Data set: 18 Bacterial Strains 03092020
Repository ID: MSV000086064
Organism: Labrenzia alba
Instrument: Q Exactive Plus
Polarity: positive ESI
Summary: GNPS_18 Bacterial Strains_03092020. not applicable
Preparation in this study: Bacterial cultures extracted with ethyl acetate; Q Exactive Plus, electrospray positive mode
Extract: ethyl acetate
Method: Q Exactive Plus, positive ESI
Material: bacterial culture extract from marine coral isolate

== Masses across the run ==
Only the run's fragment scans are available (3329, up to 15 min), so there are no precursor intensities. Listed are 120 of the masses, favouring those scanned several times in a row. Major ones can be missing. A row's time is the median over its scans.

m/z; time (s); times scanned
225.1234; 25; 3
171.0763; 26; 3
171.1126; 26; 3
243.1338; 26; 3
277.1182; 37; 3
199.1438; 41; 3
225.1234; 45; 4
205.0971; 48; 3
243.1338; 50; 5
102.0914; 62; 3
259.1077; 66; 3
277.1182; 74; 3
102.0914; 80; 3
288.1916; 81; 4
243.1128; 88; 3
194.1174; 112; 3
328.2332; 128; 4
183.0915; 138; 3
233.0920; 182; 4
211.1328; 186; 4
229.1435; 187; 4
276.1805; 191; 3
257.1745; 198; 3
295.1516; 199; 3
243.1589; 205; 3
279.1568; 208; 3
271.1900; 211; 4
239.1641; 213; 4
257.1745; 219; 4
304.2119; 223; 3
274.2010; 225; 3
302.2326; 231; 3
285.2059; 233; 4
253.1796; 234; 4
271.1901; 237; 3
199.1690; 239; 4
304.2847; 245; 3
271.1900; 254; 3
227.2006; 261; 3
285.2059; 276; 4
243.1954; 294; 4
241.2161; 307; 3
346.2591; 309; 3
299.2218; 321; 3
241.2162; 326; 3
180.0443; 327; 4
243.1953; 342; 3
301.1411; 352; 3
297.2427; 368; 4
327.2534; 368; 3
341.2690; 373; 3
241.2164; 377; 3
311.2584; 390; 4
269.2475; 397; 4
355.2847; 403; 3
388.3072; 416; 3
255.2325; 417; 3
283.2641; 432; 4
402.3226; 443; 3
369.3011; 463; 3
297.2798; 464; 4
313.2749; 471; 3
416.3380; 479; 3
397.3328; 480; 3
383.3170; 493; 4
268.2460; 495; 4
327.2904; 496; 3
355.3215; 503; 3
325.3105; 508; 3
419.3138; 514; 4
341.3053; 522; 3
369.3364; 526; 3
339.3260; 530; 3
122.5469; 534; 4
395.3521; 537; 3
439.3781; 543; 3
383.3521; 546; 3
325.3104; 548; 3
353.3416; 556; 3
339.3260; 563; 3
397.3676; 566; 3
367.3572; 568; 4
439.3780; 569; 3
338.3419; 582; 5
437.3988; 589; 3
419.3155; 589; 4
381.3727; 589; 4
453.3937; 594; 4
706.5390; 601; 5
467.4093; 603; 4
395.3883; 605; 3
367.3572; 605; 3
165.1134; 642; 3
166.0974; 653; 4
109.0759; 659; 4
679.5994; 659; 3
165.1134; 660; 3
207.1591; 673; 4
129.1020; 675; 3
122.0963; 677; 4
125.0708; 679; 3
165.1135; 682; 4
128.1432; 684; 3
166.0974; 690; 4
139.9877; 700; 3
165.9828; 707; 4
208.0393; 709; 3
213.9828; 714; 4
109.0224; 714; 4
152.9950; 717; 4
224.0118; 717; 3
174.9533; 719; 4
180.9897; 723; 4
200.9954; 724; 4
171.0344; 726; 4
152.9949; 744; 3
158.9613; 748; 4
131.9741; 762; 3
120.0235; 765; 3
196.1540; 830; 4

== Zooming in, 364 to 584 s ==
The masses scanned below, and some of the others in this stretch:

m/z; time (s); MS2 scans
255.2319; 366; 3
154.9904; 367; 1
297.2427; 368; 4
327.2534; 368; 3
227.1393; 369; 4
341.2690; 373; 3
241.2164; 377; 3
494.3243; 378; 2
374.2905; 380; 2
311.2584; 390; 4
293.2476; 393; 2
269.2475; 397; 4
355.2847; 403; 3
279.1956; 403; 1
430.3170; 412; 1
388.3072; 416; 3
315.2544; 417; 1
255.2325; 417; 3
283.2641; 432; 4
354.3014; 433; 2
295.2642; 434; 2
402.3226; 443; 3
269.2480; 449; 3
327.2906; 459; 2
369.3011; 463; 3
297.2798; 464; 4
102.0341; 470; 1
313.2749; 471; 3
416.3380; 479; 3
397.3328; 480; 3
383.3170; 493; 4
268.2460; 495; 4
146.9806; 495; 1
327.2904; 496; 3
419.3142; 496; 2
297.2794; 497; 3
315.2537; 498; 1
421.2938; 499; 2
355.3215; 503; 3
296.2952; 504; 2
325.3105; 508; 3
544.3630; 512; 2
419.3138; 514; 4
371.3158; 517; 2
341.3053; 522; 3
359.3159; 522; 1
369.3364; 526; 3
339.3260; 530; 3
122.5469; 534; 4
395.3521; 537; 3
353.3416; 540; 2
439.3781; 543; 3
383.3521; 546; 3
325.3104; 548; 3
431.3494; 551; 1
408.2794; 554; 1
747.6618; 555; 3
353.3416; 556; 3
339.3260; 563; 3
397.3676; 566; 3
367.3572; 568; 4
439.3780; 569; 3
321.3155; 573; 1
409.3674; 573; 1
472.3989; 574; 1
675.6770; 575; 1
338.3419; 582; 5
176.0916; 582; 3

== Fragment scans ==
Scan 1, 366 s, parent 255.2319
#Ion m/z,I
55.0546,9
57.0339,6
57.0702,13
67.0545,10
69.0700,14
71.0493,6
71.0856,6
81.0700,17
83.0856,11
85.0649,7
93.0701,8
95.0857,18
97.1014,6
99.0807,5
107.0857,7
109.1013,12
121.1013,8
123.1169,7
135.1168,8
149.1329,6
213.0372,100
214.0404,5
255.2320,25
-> Composition C16H31O2+; not identified further.

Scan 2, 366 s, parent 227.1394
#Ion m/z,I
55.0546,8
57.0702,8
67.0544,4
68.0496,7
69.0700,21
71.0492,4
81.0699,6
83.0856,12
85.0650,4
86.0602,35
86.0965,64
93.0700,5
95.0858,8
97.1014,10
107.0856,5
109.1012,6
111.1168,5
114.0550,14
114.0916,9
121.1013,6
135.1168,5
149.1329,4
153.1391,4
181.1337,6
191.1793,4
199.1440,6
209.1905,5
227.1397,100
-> [M+H]+ of C11H18N2O3; a weak lead is cyclo(L-Leu-L-4-Hyp), CC(C)CC1NC(=O)C2CC(O)CN2C1=O or something close to it. Estimated probability 0.52. Class: Carboxylic acids and derivatives.
Peak assignments:
- 55.0546 C4H7+ (loss of C7H12N2O3)
- 57.0702 C4H9+ (loss of C7H10N2O3)
- 67.0544 C5H7+ (loss of C6H12N2O3)
- 68.0496 C4H6N+ (loss of C7H13NO3)
- 69.0700 C5H9+ (loss of C6H10N2O3)
- 71.0492 C4H7O+ (loss of C7H12N2O2)
- 81.0699 C6H9+ (loss of C5H10N2O3)
- 83.0856 C6H11+ (loss of C5H8N2O3)
- 85.0650 C5H9O+ (loss of C6H10N2O2)
- 86.0602 C4H8NO+ (loss of C7H11NO2)
- 86.0965 C5H12N+ (loss of C6H7NO3)
- 93.0700 C7H9+ (loss of C4H10N2O3)
- 95.0858 C7H11+ (loss of C4H8N2O3)
- 97.1014 C7H13+ (loss of C4H6N2O3)
- 107.0856 C8H11+ (loss of C3H8N2O3)
- 109.1012 C8H13+ (loss of C3H6N2O3)
- 111.1168 C8H15+ (loss of C3H4N2O3)
- 114.0550 C5H8NO2+ (loss of C6H11NO)
- 114.0916 C6H12NO+ (loss of C5H7NO2)
- 135.1168 C10H15+ (loss of CH4N2O3)
- 153.1391 C9H17N2+ (loss of C2H2O3)
- 181.1337 C10H17N2O+ (loss of CH2O2)
- 199.1440 C10H19N2O2+ (loss of CO)
- 227.1397 C11H19N2O3+ precursor
Candidates for C11H18N2O3 [M+H]+, with the chance of each:
- cyclo(L-Leu-L-4-Hyp), CC(C)CC1NC(=O)C2CC(O)CN2C1=O 0.11
- CC(C)CC1NC(=O)C2C(O)CCN2C1=O 0.06
- CCC(C)C1NC(=O)C2CC(O)CN2C1=O 0.05
- CCC(C)C1NC(=O)C2C(O)CCN2C1=O 0.05
- none of these 0.73

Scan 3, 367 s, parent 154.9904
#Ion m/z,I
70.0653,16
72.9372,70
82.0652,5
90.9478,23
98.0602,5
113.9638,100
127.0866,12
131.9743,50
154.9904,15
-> Reads as inorganic or metal-containing ion. Estimated probability 0.80.

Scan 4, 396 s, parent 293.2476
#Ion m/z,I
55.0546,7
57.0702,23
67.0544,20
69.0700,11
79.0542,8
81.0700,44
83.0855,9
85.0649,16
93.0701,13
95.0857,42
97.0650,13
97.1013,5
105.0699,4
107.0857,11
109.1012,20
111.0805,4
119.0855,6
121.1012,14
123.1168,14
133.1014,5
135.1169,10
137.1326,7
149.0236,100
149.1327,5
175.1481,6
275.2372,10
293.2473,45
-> Composition C19H33O2+; not identified further. Estimated probability 1.00.
Peak assignments:
- 55.0546 C4H7+
- 57.0702 C4H9+
- 67.0544 C5H7+
- 69.0700 C5H9+
- 79.0542 C6H7+
- 81.0700 C6H9+
- 83.0855 C6H11+
- 85.0649 C5H9O+
- 93.0701 C7H9+
- 95.0857 C7H11+ (loss of C12H22O2)
- 97.0650 C6H9O+ (loss of C13H24O)
- 97.1013 C7H13+ (loss of C12H20O2)
- 105.0699 C8H9+ (loss of C11H24O2)
- 107.0857 C8H11+ (loss of C11H22O2)
- 109.1012 C8H13+ (loss of C11H20O2)
- 111.0805 C7H11O+ (loss of C12H22O)
- 119.0855 C9H11+ (loss of C10H22O2)
- 123.1168 C9H15+ (loss of C10H18O2)
- 133.1014 C10H13+ (loss of C9H20O2)
- 135.1169 C10H15+ (loss of C9H18O2)
- 137.1326 C10H17+ (loss of C9H16O2)
- 149.1327 C11H17+ (loss of C8H16O2)
- 175.1481 C13H19+ (loss of C6H14O2)
- 275.2372 C19H31O+ (loss of H2O)
- 293.2473 C19H33O2+ precursor

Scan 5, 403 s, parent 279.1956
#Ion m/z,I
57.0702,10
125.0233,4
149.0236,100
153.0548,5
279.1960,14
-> Composition C17H27O3+; not identified further.

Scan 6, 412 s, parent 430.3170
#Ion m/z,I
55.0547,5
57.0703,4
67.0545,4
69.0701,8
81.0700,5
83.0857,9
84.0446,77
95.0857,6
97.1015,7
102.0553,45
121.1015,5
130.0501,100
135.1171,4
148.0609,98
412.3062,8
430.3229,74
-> Small ions: 130.0501 C5H8NO3+, 102.0553 C4H8NO2+, 97.1015 C7H13+, 95.0857 C7H11+, 84.0446 C4H6NO+, 83.0857 C6H11+, 81.0700 C6H9+, 69.0701 C5H9+. Formula: undetermined. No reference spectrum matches.

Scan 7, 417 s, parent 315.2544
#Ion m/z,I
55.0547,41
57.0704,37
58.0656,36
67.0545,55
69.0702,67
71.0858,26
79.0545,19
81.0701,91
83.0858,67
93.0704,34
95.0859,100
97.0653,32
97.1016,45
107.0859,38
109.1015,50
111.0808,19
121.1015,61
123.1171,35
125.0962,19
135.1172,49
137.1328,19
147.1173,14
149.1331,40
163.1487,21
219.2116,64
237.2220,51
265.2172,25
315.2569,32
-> Likely Octadecanedioic acid, O=C(O)CCCCCCCCCCCCCCCCC(=O)O or a close isomer (C18H34O4, [M+H]+). Estimated probability 0.86.
Peak assignments:
- 55.0547 C4H7+
- 57.0704 C4H9+
- 67.0545 C5H7+
- 69.0702 C5H9+
- 71.0858 C5H11+
- 79.0545 C6H7+
- 81.0701 C6H9+
- 83.0858 C6H11+
- 93.0704 C7H9+
- 95.0859 C7H11+
- 97.0653 C6H9O+
- 97.1016 C7H13+
- 107.0859 C8H11+
- 109.1015 C8H13+
- 111.0808 C7H11O+
- 123.1171 C9H15+ (loss of C9H20O4)
- 125.0962 C8H13O+ (loss of C10H22O3)
- 135.1172 C10H15+
- 137.1328 C10H17+ (loss of C8H18O4)
- 147.1173 C11H15+
- 149.1331 C11H17+
- 163.1487 C12H19+
- 219.2116 C16H27+
- 237.2220 C16H29O+ (loss of C2H6O3)
- 265.2172 C17H29O2+
- 315.2569 C18H35O4+ precursor
Candidates for C18H34O4 [M+H]+, with the chance of each:
- Octadecanedioic acid, O=C(O)CCCCCCCCCCCCCCCCC(=O)O 0.29
- none of these 0.71

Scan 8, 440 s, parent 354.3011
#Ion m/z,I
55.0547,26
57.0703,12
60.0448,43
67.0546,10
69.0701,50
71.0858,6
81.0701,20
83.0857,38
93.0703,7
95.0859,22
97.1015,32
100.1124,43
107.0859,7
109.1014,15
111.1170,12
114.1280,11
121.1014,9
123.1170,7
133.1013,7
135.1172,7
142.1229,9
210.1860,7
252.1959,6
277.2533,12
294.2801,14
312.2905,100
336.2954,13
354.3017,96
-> Likely formula C21H39NO3 ([M+H]+, ion C21H40NO3+). Estimated probability 0.71.
Peak assignments:
- 55.0547 C4H7+
- 57.0703 C4H9+
- 60.0448 C2H6NO+
- 67.0546 C5H7+
- 69.0701 C5H9+
- 71.0858 C5H11+
- 81.0701 C6H9+
- 83.0857 C6H11+
- 93.0703 C7H9+
- 95.0859 C7H11+
- 97.1015 C7H13+
- 100.1124 C6H14N+
- 107.0859 C8H11+
- 109.1014 C8H13+
- 111.1170 C8H15+
- 114.1280 C7H16N+
- 123.1170 C9H15+
- 133.1013 C10H13+
- 135.1172 C10H15+
- 142.1229 C8H16NO+
- 210.1860 C13H24NO+ (loss of C8H16O2)
- 252.1959 C15H26NO2+ (loss of C6H14O)
- 277.2533 C19H33O+ (loss of C2H7NO2)
- 294.2801 C19H36NO+ (loss of C2H4O2)
- 312.2905 C19H38NO2+ (loss of C2H2O)
- 354.3017 C21H40NO3+ precursor

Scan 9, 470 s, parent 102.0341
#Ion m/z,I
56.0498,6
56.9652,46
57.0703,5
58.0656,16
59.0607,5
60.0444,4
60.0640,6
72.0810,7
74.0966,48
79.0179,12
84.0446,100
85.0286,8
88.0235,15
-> Formula: undetermined. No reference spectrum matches.

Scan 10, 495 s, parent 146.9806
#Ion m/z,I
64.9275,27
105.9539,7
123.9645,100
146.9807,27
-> Reads as magnesium adduct ion (MgC2H4N2O2Cl+). Estimated probability 0.69.

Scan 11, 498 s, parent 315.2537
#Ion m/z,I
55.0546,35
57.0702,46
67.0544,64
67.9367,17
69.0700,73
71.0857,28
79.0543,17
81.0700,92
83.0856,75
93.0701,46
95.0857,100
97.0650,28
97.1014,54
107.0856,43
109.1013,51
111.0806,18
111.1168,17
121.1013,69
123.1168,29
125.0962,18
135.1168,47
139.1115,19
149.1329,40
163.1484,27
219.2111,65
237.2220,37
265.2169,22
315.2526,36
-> Likely Octadecanedioic acid, O=C(O)CCCCCCCCCCCCCCCCC(=O)O or a close isomer (C18H34O4, [M+H]+). Estimated probability 0.86.
Peak assignments:
- 55.0546 C4H7+
- 57.0702 C4H9+
- 67.0544 C5H7+
- 69.0700 C5H9+
- 71.0857 C5H11+
- 79.0543 C6H7+
- 81.0700 C6H9+
- 83.0856 C6H11+
- 93.0701 C7H9+
- 95.0857 C7H11+
- 97.0650 C6H9O+
- 97.1014 C7H13+
- 107.0856 C8H11+
- 109.1013 C8H13+
- 111.0806 C7H11O+
- 111.1168 C8H15+
- 123.1168 C9H15+ (loss of C9H20O4)
- 125.0962 C8H13O+ (loss of C10H22O3)
- 135.1168 C10H15+
- 139.1115 C9H15O+ (loss of C9H20O3)
- 149.1329 C11H17+
- 163.1484 C12H19+
- 219.2111 C16H27+
- 237.2220 C16H29O+ (loss of C2H6O3)
- 265.2169 C17H29O2+
- 315.2526 C18H35O4+ precursor
Candidates for C18H34O4 [M+H]+, with the chance of each:
- Octadecanedioic acid, O=C(O)CCCCCCCCCCCCCCCCC(=O)O 0.29
- none of these 0.71

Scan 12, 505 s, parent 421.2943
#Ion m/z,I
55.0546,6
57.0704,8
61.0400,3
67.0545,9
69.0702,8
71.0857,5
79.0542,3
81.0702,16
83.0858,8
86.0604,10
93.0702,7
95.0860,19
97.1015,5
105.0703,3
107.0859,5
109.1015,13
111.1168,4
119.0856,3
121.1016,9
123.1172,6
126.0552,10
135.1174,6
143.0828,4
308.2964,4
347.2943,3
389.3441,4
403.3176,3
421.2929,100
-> Neutral losses: C2H2O3 to 347.2943. Small ions: 135.1174 C10H15+, 126.0552 C6H8NO2+, 123.1172 C9H15+, 119.0856 C9H11+, 111.1168 C8H15+, 109.1015 C8H13+, 107.0859 C8H11+, 105.0703 C8H9+, 97.1015 C7H13+, 95.0860 C7H11+, 93.0702 C7H9+, 86.0604 C4H8NO+, 83.0858 C6H11+, 81.0702 C6H9+, 79.0542 C6H7+, 71.0857 C5H11+, 69.0702 C5H9+, 67.0545 C5H7+, 57.0704 C4H9+, 55.0546 C4H7+. Formula: undetermined. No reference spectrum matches.

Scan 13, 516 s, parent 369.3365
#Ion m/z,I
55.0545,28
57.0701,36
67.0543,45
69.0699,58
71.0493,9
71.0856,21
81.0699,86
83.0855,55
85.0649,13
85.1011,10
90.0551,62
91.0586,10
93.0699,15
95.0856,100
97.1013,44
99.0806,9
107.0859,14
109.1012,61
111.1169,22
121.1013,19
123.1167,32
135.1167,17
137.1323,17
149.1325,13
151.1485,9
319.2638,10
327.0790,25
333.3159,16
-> Likely formula C23H44O3 ([M+H]+, ion C23H45O3+). Estimated probability 0.74.
Peak assignments:
- 55.0545 C4H7+
- 57.0701 C4H9+
- 67.0543 C5H7+
- 69.0699 C5H9+
- 71.0493 C4H7O+
- 71.0856 C5H11+
- 81.0699 C6H9+
- 83.0855 C6H11+
- 85.0649 C5H9O+
- 85.1011 C6H13+
- 93.0699 C7H9+
- 95.0856 C7H11+
- 97.1013 C7H13+
- 99.0806 C6H11O+
- 107.0859 C8H11+
- 109.1012 C8H13+
- 111.1169 C8H15+
- 123.1167 C9H15+
- 135.1167 C10H15+
- 137.1323 C10H17+
- 149.1325 C11H17+
- 151.1485 C11H19+
- 333.3159 C23H41O+ (loss of 2 H2O)

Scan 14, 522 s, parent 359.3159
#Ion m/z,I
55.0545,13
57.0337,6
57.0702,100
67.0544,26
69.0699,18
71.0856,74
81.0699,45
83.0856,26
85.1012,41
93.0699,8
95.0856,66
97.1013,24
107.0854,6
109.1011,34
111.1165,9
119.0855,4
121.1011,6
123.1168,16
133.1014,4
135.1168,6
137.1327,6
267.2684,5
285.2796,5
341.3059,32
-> [M+H]+ of MG 18:0, C21H42O4; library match, given at the level the spectrum supports.
Peak assignments:
- 55.0545 C4H7+
- 57.0337 C3H5O+
- 57.0702 C4H9+
- 67.0544 C5H7+
- 69.0699 C5H9+
- 71.0856 C5H11+
- 81.0699 C6H9+
- 83.0856 C6H11+
- 85.1012 C6H13+
- 93.0699 C7H9+
- 95.0856 C7H11+
- 97.1013 C7H13+
- 107.0854 C8H11+
- 109.1011 C8H13+
- 111.1165 C8H15+
- 119.0855 C9H11+
- 123.1168 C9H15+
- 135.1168 C10H15+
- 137.1327 C10H17+
- 341.3059 C21H41O3+ (loss of H2O)

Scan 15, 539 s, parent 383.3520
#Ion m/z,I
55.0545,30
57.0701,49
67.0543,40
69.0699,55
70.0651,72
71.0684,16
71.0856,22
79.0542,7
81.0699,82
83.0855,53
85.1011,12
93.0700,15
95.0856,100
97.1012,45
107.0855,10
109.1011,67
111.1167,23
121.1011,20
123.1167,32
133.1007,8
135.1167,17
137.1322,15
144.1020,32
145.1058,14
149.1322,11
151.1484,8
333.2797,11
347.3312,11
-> Neutral losses: 2 H2O to 347.3312. Small ions: 151.1484 C11H19+, 149.1322 C11H17+, 144.1020 C7H14NO2+, 137.1322 C10H17+, 135.1167 C10H15+, 133.1007 C10H13+, 123.1167 C9H15+, 111.1167 C8H15+, 109.1011 C8H13+, 107.0855 C8H11+, 97.1012 C7H13+, 95.0856 C7H11+, 93.0700 C7H9+, 85.1011 C6H13+, 83.0855 C6H11+, 81.0699 C6H9+, 79.0542 C6H7+, 71.0856 C5H11+, 70.0651 C4H8N+, 69.0699 C5H9+, 67.0543 C5H7+, 57.0701 C4H9+, 55.0545 C4H7+. Formula: undetermined. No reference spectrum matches.

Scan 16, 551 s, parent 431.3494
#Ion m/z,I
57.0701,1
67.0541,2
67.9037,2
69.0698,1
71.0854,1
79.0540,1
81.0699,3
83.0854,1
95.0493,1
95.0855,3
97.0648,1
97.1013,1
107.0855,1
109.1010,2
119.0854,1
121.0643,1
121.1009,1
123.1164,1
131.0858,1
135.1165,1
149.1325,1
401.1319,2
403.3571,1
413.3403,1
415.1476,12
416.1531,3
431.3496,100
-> Composition C26H48NaO3+; not identified further. Another ion of the same compound would help confirm this.

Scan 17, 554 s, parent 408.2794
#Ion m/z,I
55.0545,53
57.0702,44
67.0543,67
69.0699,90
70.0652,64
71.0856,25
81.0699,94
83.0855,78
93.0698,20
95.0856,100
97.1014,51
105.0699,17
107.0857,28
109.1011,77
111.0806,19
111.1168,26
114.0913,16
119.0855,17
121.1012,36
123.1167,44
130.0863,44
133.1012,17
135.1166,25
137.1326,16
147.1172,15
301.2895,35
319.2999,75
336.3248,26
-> Small ions: 147.1172 C11H15+, 137.1326 C10H17+, 135.1166 C10H15+, 133.1012 C10H13+, 130.0863 C6H12NO2+, 123.1167 C9H15+, 119.0855 C9H11+, 114.0913 C6H12NO+, 111.1168 C8H15+, 111.0806 C7H11O+, 109.1011 C8H13+, 107.0857 C8H11+, 105.0699 C8H9+, 97.1014 C7H13+, 95.0856 C7H11+, 93.0698 C7H9+, 83.0855 C6H11+, 81.0699 C6H9+, 71.0856 C5H11+, 70.0652 C4H8N+, 69.0699 C5H9+, 67.0543 C5H7+, 57.0702 C4H9+, 55.0545 C4H7+. Formula: undetermined. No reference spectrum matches.

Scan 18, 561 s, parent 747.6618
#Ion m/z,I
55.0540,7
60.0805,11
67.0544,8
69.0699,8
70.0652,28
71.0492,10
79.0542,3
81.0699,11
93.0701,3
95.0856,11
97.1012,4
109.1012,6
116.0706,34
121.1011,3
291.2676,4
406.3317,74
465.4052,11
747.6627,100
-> Small ions: 116.0706 C5H10NO2+, 109.1012 C8H13+, 97.1012 C7H13+, 95.0856 C7H11+, 81.0699 C6H9+, 71.0492 C4H7O+, 70.0652 C4H8N+, 69.0699 C5H9+, 67.0544 C5H7+, 60.0805 C3H10N+, 55.0540 C4H7+. Ranked ion formulas (unconfirmed): C46H87N2O5+, score 0.39. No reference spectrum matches.

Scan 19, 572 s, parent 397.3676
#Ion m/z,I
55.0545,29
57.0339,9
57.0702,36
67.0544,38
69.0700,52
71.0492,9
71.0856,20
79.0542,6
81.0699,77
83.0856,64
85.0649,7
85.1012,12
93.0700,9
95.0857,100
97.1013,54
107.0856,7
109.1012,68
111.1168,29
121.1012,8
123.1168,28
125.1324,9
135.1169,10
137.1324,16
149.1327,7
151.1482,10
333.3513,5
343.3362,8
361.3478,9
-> Composition C25H49O3+; not identified further. Estimated probability 1.00.
Peak assignments:
- 55.0545 C4H7+
- 57.0339 C3H5O+
- 57.0702 C4H9+
- 67.0544 C5H7+
- 69.0700 C5H9+
- 71.0492 C4H7O+
- 71.0856 C5H11+
- 79.0542 C6H7+
- 81.0699 C6H9+
- 83.0856 C6H11+
- 85.0649 C5H9O+
- 85.1012 C6H13+
- 93.0700 C7H9+
- 95.0857 C7H11+
- 97.1013 C7H13+
- 107.0856 C8H11+
- 109.1012 C8H13+
- 111.1168 C8H15+
- 123.1168 C9H15+
- 125.1324 C9H17+
- 135.1169 C10H15+
- 137.1324 C10H17+
- 149.1327 C11H17+
- 151.1482 C11H19+
- 333.3513 C24H45+ (loss of CH2O2 + H2O)
- 343.3362 C25H43+ (loss of 3 H2O)
- 361.3478 C25H45O+ (loss of 2 H2O)

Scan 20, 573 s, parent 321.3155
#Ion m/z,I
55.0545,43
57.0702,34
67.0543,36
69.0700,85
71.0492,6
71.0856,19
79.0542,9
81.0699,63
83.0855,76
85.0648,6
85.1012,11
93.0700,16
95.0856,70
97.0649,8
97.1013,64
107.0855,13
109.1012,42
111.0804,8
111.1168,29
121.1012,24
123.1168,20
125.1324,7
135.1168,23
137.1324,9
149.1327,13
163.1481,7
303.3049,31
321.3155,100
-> Composition C22H41O+; not identified further. Estimated probability 1.00.
Peak assignments:
- 55.0545 C4H7+
- 57.0702 C4H9+
- 67.0543 C5H7+
- 69.0700 C5H9+
- 71.0492 C4H7O+
- 71.0856 C5H11+
- 79.0542 C6H7+
- 81.0699 C6H9+
- 83.0855 C6H11+
- 85.0648 C5H9O+
- 85.1012 C6H13+
- 93.0700 C7H9+
- 95.0856 C7H11+
- 97.0649 C6H9O+
- 97.1013 C7H13+
- 107.0855 C8H11+
- 109.1012 C8H13+
- 111.0804 C7H11O+
- 111.1168 C8H15+
- 123.1168 C9H15+ (loss of C13H26O)
- 125.1324 C9H17+ (loss of C13H24O)
- 135.1168 C10H15+ (loss of C12H26O)
- 137.1324 C10H17+ (loss of C12H24O)
- 149.1327 C11H17+ (loss of C11H24O)
- 163.1481 C12H19+ (loss of C10H22O)
- 303.3049 C22H39+ (loss of H2O)
- 321.3155 C22H41O+ precursor

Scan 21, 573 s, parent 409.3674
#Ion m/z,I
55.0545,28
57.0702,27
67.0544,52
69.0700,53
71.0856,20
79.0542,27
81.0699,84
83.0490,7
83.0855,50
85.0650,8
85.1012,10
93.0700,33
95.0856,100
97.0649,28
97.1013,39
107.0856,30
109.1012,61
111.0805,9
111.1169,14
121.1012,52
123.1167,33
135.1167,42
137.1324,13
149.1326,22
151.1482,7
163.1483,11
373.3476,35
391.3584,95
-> Level 3: related to FA 22:1, with +C4H6O (+70.0419 Da). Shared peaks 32, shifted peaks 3. That gives C26H48O3 ([M+H]+).
Peak assignments:
- 55.0545 C4H7+
- 57.0702 C4H9+
- 67.0544 C5H7+
- 69.0700 C5H9+
- 71.0856 C5H11+
- 79.0542 C6H7+
- 81.0699 C6H9+
- 83.0490 C5H7O+
- 83.0855 C6H11+
- 85.0650 C5H9O+
- 85.1012 C6H13+
- 93.0700 C7H9+
- 95.0856 C7H11+
- 97.0649 C6H9O+
- 97.1013 C7H13+
- 107.0856 C8H11+
- 109.1012 C8H13+
- 111.0805 C7H11O+
- 111.1169 C8H15+
- 123.1167 C9H15+
- 135.1167 C10H15+
- 137.1324 C10H17+
- 149.1326 C11H17+
- 151.1482 C11H19+
- 163.1483 C12H19+
- 373.3476 C26H45O+ (loss of 2 H2O)
- 391.3584 C26H47O2+ (loss of H2O)

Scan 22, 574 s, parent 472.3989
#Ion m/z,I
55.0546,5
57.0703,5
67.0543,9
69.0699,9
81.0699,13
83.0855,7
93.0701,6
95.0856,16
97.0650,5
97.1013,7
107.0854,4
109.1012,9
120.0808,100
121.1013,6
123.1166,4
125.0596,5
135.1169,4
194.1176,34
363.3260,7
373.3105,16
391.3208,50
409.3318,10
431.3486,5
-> Best ion formula, uncertain: C27H54NO5+. Estimated probability 0.57.
Peak assignments:
- 55.0546 C4H7+
- 57.0703 C4H9+
- 67.0543 C5H7+
- 69.0699 C5H9+
- 81.0699 C6H9+
- 83.0855 C6H11+
- 93.0701 C7H9+
- 95.0856 C7H11+
- 97.0650 C6H9O+
- 97.1013 C7H13+
- 107.0854 C8H11+
- 109.1012 C8H13+
- 120.0808 C8H10N+
- 123.1166 C9H15+
- 125.0596 C7H9O2+
- 135.1169 C10H15+
- 194.1176 C11H16NO2+
- 363.3260 C24H43O2+
- 373.3105 C25H41O2+
- 391.3208 C25H43O3+
- 409.3318 C25H45O4+

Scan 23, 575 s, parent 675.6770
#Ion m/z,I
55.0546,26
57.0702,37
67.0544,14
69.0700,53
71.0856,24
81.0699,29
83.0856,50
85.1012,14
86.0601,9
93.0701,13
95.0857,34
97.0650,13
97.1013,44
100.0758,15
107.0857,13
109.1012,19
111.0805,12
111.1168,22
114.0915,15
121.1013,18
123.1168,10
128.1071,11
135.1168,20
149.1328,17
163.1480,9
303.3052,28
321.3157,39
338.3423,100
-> Composition C44H87N2O2+; not identified further. Estimated probability 0.99.
Peak assignments:
- 55.0546 C4H7+
- 57.0702 C4H9+
- 67.0544 C5H7+
- 69.0700 C5H9+
- 71.0856 C5H11+
- 81.0699 C6H9+
- 83.0856 C6H11+
- 85.1012 C6H13+
- 86.0601 C4H8NO+
- 93.0701 C7H9+
- 95.0857 C7H11+
- 97.0650 C6H9O+
- 97.1013 C7H13+
- 100.0758 C5H10NO+
- 107.0857 C8H11+
- 109.1012 C8H13+
- 111.0805 C7H11O+
- 111.1168 C8H15+
- 114.0915 C6H12NO+
- 123.1168 C9H15+
- 128.1071 C7H14NO+
- 135.1168 C10H15+
- 149.1328 C11H17+
- 163.1480 C12H19+
- 303.3052 C22H39+
- 321.3157 C22H41O+
- 338.3423 C22H44NO+

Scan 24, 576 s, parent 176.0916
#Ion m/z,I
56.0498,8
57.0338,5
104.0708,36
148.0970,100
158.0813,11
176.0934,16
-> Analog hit: a known compound | CC(NCC(O)C(O)CO)C(=O)O | [M+H]+ | delta -18.0106 | -H2O. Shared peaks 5, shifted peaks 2. Ion formula C7H14NO4+. The formula is firmer than the structure.
Peak assignments:
- 56.0498 C3H6N+ (loss of C4H8O4)
- 104.0708 C4H10NO2+ (loss of C3H4O2)
- 148.0970 C6H14NO3+ (loss of CO)
- 158.0813 C7H12NO3+ (loss of H2O)
- 176.0934 C7H14NO4+ precursor

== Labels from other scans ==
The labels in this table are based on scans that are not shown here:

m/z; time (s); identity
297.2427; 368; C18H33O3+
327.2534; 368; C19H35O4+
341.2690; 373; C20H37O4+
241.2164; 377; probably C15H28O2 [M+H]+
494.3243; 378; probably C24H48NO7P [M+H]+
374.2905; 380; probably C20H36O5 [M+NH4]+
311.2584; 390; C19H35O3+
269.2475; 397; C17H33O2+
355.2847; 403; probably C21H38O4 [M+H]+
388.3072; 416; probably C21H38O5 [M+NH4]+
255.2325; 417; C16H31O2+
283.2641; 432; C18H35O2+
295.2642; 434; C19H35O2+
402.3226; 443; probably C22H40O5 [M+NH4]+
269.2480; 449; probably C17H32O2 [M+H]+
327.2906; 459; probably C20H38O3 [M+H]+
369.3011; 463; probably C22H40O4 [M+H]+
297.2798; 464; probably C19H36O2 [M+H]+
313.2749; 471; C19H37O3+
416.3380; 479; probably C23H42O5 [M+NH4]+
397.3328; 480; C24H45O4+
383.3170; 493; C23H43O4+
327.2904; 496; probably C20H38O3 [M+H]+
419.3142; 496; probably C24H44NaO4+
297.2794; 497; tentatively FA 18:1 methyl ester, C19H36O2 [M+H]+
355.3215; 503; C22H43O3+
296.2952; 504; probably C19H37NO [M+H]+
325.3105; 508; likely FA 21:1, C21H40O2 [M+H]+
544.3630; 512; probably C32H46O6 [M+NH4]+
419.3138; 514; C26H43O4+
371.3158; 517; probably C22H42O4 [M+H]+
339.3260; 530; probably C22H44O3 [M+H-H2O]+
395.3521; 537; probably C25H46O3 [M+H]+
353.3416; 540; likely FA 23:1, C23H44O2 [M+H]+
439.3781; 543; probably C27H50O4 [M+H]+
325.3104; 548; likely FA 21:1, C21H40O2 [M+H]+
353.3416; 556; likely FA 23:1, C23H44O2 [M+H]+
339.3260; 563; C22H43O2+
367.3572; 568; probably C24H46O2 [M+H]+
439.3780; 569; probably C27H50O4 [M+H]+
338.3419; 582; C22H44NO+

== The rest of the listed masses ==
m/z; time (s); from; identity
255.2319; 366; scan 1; probably C16H31O2+
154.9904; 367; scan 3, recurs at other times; probably an inorganic or metal-containing ion (perhaps background, or a peak's tail)
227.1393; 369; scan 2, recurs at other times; tentatively cyclo(L-Leu-L-4-Hyp) or an isomer, C11H18N2O3 [M+H]+ (perhaps background, or a peak's tail)
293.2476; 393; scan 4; C19H33O2+
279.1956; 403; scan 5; probably C17H27O3+
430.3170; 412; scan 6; unknown
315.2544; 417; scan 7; likely Octadecanedioic acid or an isomer, C18H34O4 [M+H]+
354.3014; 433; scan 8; probably C21H39NO3 [M+H]+
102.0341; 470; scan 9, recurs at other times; unknown (perhaps background, or a peak's tail)
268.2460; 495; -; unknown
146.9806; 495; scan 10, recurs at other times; probably a magnesium adduct ion (perhaps background, or a peak's tail)
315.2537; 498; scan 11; likely Octadecanedioic acid or an isomer, C18H34O4 [M+H]+
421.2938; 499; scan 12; unknown
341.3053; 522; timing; probably [M+H-H2O]+ of the molecule that gives 359.3159 (putatively MG 18:0)
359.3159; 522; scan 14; putatively MG 18:0, C21H42O4 [M+H]+
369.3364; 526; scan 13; probably C23H44O3 [M+H]+
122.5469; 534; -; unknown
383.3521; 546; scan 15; unknown
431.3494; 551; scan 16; probably C26H48NaO3+
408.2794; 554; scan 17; unknown
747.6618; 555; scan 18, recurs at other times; unknown (perhaps background, or a peak's tail)
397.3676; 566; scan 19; C25H49O3+
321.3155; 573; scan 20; C22H41O+
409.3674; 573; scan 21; probably C26H48O3 [M+H]+
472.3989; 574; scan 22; tentatively C27H54NO5+
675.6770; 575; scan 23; C44H87N2O2+
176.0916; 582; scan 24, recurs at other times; C7H14NO4+ (perhaps background, or a peak's tail)

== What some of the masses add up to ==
- At 522 s, 2 masses probably come from one molecule, putatively MG 18:0 (C21H42O4): 359.3159 [M+H]+ and 341.3053 [M+H-H2O]+.